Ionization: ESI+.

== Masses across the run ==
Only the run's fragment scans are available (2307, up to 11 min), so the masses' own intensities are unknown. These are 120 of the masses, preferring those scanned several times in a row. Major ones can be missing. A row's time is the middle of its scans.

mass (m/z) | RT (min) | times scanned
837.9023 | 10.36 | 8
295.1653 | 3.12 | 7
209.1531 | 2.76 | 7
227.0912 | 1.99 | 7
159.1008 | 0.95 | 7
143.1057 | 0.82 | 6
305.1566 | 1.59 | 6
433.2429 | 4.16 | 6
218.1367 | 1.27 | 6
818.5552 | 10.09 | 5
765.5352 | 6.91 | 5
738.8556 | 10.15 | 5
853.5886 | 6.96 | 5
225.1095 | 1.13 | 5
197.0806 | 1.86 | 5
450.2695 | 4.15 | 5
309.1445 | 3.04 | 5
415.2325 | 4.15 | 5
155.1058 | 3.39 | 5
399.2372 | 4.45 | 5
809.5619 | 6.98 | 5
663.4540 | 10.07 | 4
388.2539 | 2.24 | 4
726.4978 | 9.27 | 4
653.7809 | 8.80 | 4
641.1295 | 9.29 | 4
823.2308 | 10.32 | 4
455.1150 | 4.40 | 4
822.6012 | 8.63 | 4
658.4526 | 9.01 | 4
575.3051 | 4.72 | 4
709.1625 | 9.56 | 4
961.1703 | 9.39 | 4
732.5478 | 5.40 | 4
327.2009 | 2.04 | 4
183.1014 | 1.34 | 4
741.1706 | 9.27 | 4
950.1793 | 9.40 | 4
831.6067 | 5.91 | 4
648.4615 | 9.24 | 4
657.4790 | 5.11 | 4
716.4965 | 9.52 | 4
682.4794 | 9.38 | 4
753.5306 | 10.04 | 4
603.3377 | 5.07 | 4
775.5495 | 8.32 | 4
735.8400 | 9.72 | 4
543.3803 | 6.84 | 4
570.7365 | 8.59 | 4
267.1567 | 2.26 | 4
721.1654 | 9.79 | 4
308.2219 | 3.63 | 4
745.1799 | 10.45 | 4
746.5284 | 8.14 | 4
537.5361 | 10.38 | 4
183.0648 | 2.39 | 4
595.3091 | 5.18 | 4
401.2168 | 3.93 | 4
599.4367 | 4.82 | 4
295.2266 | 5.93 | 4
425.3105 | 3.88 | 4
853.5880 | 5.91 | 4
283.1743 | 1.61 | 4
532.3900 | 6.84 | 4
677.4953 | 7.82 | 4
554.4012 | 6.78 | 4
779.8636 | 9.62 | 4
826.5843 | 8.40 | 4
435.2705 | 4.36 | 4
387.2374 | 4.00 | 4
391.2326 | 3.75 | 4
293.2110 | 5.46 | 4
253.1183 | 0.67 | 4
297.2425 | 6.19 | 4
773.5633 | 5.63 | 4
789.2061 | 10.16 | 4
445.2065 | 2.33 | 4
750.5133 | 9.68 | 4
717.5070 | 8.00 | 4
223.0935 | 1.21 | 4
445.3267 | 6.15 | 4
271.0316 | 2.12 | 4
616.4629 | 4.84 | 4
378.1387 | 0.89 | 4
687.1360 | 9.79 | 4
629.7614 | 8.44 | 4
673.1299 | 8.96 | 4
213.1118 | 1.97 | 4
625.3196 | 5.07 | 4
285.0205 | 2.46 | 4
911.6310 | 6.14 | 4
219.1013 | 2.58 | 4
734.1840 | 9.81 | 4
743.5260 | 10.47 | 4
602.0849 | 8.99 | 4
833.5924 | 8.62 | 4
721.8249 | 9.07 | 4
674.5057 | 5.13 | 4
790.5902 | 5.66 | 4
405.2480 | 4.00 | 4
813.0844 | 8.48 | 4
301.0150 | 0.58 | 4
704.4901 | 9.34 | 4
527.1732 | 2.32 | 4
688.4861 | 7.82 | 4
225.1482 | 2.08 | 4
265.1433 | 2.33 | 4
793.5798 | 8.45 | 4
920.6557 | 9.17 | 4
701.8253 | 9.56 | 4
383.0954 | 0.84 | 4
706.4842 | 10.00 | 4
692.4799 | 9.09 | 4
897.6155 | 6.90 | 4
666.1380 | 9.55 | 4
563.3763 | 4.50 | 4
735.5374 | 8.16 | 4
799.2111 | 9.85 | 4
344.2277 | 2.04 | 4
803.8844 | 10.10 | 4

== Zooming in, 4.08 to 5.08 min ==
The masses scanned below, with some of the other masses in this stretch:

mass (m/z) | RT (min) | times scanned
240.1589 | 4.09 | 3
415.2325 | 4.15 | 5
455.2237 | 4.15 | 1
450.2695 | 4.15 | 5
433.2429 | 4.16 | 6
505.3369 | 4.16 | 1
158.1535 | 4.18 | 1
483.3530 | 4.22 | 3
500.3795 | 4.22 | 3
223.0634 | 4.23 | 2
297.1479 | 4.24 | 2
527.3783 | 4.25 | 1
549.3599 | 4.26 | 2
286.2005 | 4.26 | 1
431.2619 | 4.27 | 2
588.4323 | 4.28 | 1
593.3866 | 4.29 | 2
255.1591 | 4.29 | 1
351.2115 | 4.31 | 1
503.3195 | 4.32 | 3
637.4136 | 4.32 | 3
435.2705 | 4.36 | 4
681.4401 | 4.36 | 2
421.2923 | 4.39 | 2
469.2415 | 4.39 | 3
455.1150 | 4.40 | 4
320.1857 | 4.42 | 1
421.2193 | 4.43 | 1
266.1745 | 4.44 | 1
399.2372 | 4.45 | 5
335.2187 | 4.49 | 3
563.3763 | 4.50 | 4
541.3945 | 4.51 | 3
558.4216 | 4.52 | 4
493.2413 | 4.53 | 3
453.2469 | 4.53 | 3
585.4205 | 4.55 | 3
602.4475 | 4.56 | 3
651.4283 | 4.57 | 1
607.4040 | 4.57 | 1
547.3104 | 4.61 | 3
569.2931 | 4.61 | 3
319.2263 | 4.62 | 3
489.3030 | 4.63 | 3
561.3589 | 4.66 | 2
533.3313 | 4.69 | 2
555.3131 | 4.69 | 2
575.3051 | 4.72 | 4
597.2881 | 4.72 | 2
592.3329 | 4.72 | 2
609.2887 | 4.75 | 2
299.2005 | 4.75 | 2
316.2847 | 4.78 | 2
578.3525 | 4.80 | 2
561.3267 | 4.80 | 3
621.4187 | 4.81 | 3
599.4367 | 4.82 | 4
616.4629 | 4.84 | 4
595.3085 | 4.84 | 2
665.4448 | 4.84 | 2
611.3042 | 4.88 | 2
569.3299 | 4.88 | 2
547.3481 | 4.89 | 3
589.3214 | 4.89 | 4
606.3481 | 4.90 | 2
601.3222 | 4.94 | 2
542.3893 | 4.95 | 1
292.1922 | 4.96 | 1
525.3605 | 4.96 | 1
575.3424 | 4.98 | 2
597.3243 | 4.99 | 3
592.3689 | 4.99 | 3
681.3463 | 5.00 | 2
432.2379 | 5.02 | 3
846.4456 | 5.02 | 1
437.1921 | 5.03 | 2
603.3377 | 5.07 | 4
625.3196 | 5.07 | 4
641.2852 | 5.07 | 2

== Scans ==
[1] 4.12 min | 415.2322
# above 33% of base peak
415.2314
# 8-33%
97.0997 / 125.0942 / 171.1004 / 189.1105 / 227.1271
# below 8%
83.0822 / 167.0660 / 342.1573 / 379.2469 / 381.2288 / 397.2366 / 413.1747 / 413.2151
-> Best ion formula, uncertain: C21H35O8+. This ion alone may not settle the call.

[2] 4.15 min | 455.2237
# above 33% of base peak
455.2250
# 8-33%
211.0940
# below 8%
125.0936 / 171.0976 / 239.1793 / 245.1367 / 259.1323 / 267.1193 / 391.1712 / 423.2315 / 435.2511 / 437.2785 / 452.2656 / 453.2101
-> Best ion formula, uncertain: C21H36NaO9+. This ion alone may not settle the call.

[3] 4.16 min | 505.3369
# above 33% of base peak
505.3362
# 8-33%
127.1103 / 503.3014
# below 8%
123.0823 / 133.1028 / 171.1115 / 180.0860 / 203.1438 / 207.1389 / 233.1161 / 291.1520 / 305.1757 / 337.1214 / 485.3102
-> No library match. No confident formula.

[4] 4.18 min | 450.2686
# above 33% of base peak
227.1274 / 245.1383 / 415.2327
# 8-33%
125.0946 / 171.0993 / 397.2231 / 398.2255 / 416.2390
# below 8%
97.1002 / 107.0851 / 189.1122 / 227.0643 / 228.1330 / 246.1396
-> Best ion formula, uncertain: C21H40NO9+.
Peaks:
- m/z 415.2327 C21H35O8+ (H2O + NH3 lost)
- m/z 397.2231 C21H33O7+ (2 H2O + NH3 lost)
- m/z 245.1383 C12H21O5+
- m/z 227.1274 C12H19O4+
- m/z 189.1122 C9H17O4+
- m/z 107.0851 C8H11+
- m/z 97.1002 C7H13+

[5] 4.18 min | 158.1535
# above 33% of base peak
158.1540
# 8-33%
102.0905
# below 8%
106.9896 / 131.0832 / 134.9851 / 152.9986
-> C9H20NO+; most likely C9H19NO as [M+H]+. No structure assigned. (p = 0.89).
Peaks:
- m/z 158.1540 C9H20NO+ precursor
- m/z 102.0905 C5H12NO+ (C4H8 lost)

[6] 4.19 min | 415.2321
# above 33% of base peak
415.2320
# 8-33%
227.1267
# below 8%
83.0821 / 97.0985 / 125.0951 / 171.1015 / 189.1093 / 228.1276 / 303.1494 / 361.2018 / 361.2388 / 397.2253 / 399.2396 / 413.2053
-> Best ion formula, uncertain: C21H35O8+.
Peaks:
- m/z 415.2320 C21H35O8+ precursor
- m/z 361.2018 C21H29O5+ (3 H2O lost)
- m/z 227.1267 C12H19O4+
- m/z 171.1015 C9H15O3+
- m/z 125.0951 C8H13O+

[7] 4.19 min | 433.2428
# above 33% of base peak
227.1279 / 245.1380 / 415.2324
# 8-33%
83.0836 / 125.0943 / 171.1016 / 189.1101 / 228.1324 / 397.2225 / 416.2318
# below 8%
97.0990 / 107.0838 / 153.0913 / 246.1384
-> Best ion formula, uncertain: C21H37O9+.
Peaks:
- m/z 415.2324 C21H35O8+ (H2O lost)
- m/z 397.2225 C21H33O7+ (2 H2O lost)
- m/z 245.1380 C12H21O5+
- m/z 227.1279 C12H19O4+
- m/z 171.1016 C9H15O3+
- m/z 153.0913 C9H13O2+

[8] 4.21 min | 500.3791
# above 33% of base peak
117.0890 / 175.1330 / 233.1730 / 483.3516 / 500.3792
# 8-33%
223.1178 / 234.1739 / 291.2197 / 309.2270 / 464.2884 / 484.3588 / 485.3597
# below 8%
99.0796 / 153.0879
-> Best ion formula, uncertain: C24H54NO9+. This scan alone may not settle the call.

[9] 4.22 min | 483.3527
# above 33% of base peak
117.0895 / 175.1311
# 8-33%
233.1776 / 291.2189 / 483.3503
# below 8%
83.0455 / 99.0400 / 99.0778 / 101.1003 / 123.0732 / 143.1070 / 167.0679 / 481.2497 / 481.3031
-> Composition C24H51O9+; not identified further. This scan alone may not settle the call. Much of the strong signal is not assigned to this ion.

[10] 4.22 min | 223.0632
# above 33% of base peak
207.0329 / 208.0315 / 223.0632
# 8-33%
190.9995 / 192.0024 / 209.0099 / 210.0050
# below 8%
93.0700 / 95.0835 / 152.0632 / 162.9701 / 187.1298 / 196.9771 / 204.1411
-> Likely siloxane background ion. This scan alone may not settle the call. (p = 0.93)

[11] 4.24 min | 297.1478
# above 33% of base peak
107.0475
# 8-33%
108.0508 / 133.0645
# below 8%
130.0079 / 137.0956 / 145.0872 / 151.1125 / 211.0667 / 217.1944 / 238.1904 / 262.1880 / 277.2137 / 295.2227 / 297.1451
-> Composition C19H21O3+; not identified further. This scan alone may not settle the call. Much of the strong signal is not assigned to this ion.

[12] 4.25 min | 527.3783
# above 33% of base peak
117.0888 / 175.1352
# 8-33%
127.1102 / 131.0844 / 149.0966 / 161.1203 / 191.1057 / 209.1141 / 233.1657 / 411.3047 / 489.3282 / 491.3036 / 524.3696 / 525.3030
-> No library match. No confident formula.

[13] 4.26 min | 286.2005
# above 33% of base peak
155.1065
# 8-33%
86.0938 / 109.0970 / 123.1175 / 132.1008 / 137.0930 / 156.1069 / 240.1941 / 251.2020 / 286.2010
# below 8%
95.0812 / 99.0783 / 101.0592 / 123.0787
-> Composition C15H28NO4+; not identified further. (p = 0.96). Likely class: Carboxylic acids and derivatives.
Peaks:
- m/z 286.2010 C15H28NO4+ precursor
- m/z 155.1065 C9H15O2+
- m/z 132.1008 C6H14NO2+
- m/z 123.1175 C9H15+
- m/z 101.0592 C5H9O2+

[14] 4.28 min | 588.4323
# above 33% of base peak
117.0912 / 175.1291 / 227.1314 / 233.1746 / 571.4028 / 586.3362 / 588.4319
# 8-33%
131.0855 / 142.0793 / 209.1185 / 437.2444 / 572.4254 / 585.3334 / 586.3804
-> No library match. No confident formula. Neutral losses: NH3 to 571.4028. By mass alone: 131.0855 C10H11+, 117.0912 C6H13O2+.

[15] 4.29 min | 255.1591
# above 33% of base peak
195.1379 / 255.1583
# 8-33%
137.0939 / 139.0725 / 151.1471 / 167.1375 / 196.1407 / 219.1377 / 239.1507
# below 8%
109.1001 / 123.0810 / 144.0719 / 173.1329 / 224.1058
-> Best ion formula, uncertain: C14H23O4+. (p = 0.83).
Peaks:
- m/z 255.1583 C14H23O4+ precursor
- m/z 219.1377 C14H19O2+ (2 H2O lost)
- m/z 195.1379 C12H19O2+ (C2H4O2 lost)
- m/z 173.1329 C13H17+
- m/z 151.1471 C11H19+
- m/z 123.0810 C8H11O+
- m/z 109.1001 C8H13+

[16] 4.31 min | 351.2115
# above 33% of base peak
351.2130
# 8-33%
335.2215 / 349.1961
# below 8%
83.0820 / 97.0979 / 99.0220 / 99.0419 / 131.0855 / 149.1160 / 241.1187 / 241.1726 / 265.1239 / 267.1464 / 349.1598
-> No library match. No confident formula. By mass alone: 131.0855 C10H11+.

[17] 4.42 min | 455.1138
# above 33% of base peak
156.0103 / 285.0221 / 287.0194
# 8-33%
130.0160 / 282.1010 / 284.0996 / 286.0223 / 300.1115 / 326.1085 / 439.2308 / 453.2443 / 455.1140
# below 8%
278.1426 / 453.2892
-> C19H24ClN4O5S+; most likely C19H23ClN4O5S as [M+H]+. No structure assigned. (p = 0.79).
Candidates for C19H23ClN4O5S [M+H]+, with the chance of each:
- O=C(O)CCCCCCCC(=O)Nc1ccc(S(=O)(=O)Nc2ccc(Cl)nn2)cc1 (in silico): 18%
- other: 82%
Peaks:
- m/z 455.1140 C19H24ClN4O5S+ precursor
- m/z 326.1085 C15H21ClN3OS+
- m/z 287.0194 C6H12ClN4O5S+
- m/z 286.0223 C10H9ClN3O5+
- m/z 285.0221 C12H12ClNO3S+•
- m/z 284.0996 C9H19ClN3O5+
- m/z 156.0103 C6H6NO2S+
- m/z 130.0160 C4H5ClN3+

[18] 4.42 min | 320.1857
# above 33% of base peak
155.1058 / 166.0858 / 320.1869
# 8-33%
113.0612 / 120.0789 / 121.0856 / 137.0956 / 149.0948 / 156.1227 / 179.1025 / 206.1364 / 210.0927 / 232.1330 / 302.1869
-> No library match. No confident formula. By mass alone: 121.0856 C5H13O3+.

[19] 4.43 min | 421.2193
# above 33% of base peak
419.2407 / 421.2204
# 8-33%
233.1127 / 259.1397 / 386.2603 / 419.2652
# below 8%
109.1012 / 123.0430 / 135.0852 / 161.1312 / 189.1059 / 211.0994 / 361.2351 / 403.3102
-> Best ion formula, uncertain: C21H34NaO7+. This scan alone may not settle the call.

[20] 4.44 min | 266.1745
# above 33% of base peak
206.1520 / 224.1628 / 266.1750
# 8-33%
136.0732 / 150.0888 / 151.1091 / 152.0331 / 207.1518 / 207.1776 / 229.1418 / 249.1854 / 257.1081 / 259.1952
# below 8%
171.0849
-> Best ion formula, uncertain: C15H24NO3+.

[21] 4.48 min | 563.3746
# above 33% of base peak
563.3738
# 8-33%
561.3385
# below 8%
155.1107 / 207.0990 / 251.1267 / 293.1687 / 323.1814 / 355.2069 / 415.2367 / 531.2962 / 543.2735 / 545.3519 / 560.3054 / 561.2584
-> Best ion formula, uncertain: C27H56NaO10+. This ion alone may not settle the call.

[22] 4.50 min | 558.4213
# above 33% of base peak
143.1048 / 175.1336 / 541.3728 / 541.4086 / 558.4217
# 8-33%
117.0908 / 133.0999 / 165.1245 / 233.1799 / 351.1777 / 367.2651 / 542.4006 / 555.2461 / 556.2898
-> Best ion formula, uncertain: C27H60NO10+. This scan alone may not settle the call.

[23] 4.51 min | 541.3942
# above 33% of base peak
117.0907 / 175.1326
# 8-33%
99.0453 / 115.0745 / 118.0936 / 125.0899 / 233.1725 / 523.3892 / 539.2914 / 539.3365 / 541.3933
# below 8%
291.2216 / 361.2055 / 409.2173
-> Likely PPG (9), CC(O)COC(C)COC(C)COC(C)COC(C)COC(C)COC(C)COC(C)COC(C)CO (C27H56O10, [M+H]+). (p = 0.83).
Candidates for C27H56O10 [M+H]+, with the chance of each:
- PPG (9), CC(O)COC(C)COC(C)COC(C)COC(C)COC(C)COC(C)COC(C)COC(C)CO: 83%
- other: 17%
Peaks:
- m/z 541.3933 C27H57O10+ precursor
- m/z 175.1326 C9H19O3+
- m/z 117.0907 C6H13O2+
- m/z 115.0745 C6H11O2+

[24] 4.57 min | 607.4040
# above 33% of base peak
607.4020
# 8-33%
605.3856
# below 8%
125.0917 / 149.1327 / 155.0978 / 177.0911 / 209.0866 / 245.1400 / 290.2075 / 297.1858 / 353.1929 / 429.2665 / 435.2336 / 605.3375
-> Best ion formula, uncertain: C29H60NaO11+. This ion alone may not settle the call.

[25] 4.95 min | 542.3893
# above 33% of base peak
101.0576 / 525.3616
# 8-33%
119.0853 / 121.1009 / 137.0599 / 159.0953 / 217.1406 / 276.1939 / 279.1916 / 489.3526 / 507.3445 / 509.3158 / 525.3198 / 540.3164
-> Best ion formula, uncertain: C26H56NO10+. This ion alone may not settle the call. Much of the strong signal is not assigned to this ion.

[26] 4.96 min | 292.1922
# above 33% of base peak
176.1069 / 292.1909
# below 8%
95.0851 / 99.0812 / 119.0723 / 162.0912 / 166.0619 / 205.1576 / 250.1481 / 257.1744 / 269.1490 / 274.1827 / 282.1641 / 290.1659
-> Best ion formula, uncertain: C17H26NO3+. This scan alone may not settle the call.

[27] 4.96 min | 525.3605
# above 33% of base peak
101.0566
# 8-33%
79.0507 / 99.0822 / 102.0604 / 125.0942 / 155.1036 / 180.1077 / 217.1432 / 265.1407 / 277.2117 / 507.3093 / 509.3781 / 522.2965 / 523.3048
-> Best ion formula, uncertain: C26H53O10+. This scan alone may not settle the call. Much of the strong signal is not assigned to this ion.

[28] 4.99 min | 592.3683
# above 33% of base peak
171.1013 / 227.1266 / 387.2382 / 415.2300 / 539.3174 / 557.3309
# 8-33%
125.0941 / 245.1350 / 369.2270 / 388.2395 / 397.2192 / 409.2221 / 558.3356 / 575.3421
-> Best ion formula, uncertain: C29H54NO11+.
Peaks:
- m/z 575.3421 C29H51O11+ (NH3 lost)
- m/z 557.3309 C29H49O10+ (H2O + NH3 lost)
- m/z 415.2300 C21H35O8+
- m/z 387.2382 C20H35O7+
- m/z 369.2270 C20H33O6+
- m/z 227.1266 C12H19O4+
- m/z 171.1013 C9H15O3+

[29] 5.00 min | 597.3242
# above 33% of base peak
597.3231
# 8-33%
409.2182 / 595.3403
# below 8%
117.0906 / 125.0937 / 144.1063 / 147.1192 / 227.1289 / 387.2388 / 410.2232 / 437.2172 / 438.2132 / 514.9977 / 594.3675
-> Composition C29H50NaO11+; not identified further. This scan alone may not settle the call.

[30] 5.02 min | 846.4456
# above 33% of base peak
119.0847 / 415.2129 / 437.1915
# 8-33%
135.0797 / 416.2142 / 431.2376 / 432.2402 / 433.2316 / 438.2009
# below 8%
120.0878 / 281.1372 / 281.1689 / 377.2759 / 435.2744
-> Best ion formula, uncertain: C48H64NO12+. This ion alone may not settle the call. (p = 0.50).
Peaks:
- m/z 438.2009 C26H30O6+•
- m/z 435.2744 C25H39O6+
- m/z 433.2316 C20H35NO9+•
- m/z 431.2376 C32H31O+
- m/z 415.2129 C27H29NO3+•
- m/z 281.1372 C15H21O5+
- m/z 135.0797 C9H11O+
- m/z 119.0847 C9H11+

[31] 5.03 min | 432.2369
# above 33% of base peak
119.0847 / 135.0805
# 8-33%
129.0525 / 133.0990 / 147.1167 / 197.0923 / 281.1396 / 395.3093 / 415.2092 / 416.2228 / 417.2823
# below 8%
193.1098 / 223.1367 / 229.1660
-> Best ion formula, uncertain: C23H31N5NaO2+. (p = 0.59).
Peaks:
- m/z 415.2092 C23H28N4NaO2+ (NH3 lost)
- m/z 281.1396 C16H17N4O+
- m/z 147.1167 C11H15+
- m/z 135.0805 C9H11O+
- m/z 119.0847 C9H11+

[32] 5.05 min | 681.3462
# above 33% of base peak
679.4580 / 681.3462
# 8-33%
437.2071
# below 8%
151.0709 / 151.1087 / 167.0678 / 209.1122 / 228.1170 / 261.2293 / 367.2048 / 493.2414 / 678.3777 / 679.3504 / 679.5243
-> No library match. No confident formula.

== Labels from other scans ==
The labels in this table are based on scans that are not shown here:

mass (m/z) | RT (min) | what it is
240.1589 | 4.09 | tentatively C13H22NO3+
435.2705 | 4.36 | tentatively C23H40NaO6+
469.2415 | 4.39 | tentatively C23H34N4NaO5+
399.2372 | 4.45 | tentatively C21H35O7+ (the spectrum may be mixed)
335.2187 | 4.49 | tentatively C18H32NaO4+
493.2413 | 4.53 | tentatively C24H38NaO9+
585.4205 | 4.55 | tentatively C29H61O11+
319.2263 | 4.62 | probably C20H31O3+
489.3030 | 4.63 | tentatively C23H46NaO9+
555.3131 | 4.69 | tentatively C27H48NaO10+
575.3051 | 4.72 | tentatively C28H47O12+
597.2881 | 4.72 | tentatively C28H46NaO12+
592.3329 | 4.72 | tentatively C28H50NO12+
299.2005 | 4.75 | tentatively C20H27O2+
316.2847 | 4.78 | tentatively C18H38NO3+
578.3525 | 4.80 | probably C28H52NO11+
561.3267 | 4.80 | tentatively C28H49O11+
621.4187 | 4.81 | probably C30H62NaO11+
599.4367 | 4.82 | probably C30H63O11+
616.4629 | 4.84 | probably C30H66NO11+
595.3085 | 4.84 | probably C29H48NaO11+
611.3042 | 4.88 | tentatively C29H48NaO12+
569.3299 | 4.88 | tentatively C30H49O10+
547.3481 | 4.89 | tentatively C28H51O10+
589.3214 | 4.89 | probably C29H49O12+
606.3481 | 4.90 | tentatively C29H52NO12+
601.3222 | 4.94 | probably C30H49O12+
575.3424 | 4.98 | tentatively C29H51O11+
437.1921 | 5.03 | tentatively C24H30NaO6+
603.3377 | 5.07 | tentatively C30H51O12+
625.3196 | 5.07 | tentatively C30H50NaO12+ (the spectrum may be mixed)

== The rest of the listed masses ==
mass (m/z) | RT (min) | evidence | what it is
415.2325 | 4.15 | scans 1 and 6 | tentatively C21H35O8+
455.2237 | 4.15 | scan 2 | tentatively C21H36NaO9+
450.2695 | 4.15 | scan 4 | tentatively C21H40NO9+
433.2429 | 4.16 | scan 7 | tentatively C21H37O9+
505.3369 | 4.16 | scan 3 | unlabelled
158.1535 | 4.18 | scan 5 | probably C9H19NO [M+H]+
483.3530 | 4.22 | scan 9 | probably C24H51O9+ (the spectrum may be mixed)
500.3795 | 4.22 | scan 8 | tentatively C24H54NO9+
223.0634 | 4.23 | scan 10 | probably a siloxane background ion
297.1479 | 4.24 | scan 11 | probably C19H21O3+ (the spectrum may be mixed)
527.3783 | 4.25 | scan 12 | unlabelled
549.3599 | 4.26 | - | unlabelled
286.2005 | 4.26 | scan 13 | C15H28NO4+
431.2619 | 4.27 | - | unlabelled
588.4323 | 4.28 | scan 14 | unlabelled
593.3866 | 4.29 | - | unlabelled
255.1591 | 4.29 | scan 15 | tentatively C14H23O4+
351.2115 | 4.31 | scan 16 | unlabelled
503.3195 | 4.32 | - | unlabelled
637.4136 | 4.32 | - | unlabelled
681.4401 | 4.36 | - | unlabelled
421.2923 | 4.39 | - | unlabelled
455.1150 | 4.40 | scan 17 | probably C19H23ClN4O5S [M+H]+
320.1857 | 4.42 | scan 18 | unlabelled
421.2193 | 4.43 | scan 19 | tentatively C21H34NaO7+
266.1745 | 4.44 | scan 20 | tentatively C15H24NO3+
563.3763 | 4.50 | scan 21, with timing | probably [M+Na]+ of the molecule that gives 541.3945 (likely PPG (9)), usually a lab contaminant
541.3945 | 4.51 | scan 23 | likely PPG (9), C27H56O10 [M+H]+, usually a lab contaminant
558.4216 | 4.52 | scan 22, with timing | probably [M+NH4]+ of the molecule that gives 541.3945 (likely PPG (9)), usually a lab contaminant
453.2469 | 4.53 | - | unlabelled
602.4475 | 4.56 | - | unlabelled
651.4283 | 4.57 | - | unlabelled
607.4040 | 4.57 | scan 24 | tentatively C29H60NaO11+
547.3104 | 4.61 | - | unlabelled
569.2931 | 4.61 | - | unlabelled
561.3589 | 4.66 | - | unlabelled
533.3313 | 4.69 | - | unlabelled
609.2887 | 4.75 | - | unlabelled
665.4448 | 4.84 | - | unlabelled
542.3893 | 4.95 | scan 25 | tentatively C26H56NO10+ (the spectrum may be mixed)
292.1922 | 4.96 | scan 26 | tentatively C17H26NO3+
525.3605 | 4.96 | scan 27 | tentatively C26H53O10+ (the spectrum may be mixed)
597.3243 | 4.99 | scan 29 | probably C29H50NaO11+
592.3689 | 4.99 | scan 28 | tentatively C29H54NO11+
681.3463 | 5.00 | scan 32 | unlabelled
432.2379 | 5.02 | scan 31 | tentatively C23H31N5NaO2+
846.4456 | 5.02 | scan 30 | tentatively C48H64NO12+
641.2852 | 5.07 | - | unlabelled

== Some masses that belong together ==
- At 4.51 min, 3 masses probably come from one molecule, likely PPG (9) (C27H56O10), usually a lab contaminant: 541.3945 [M+H]+, 563.3763 [M+Na]+ and 558.4216 [M+NH4]+.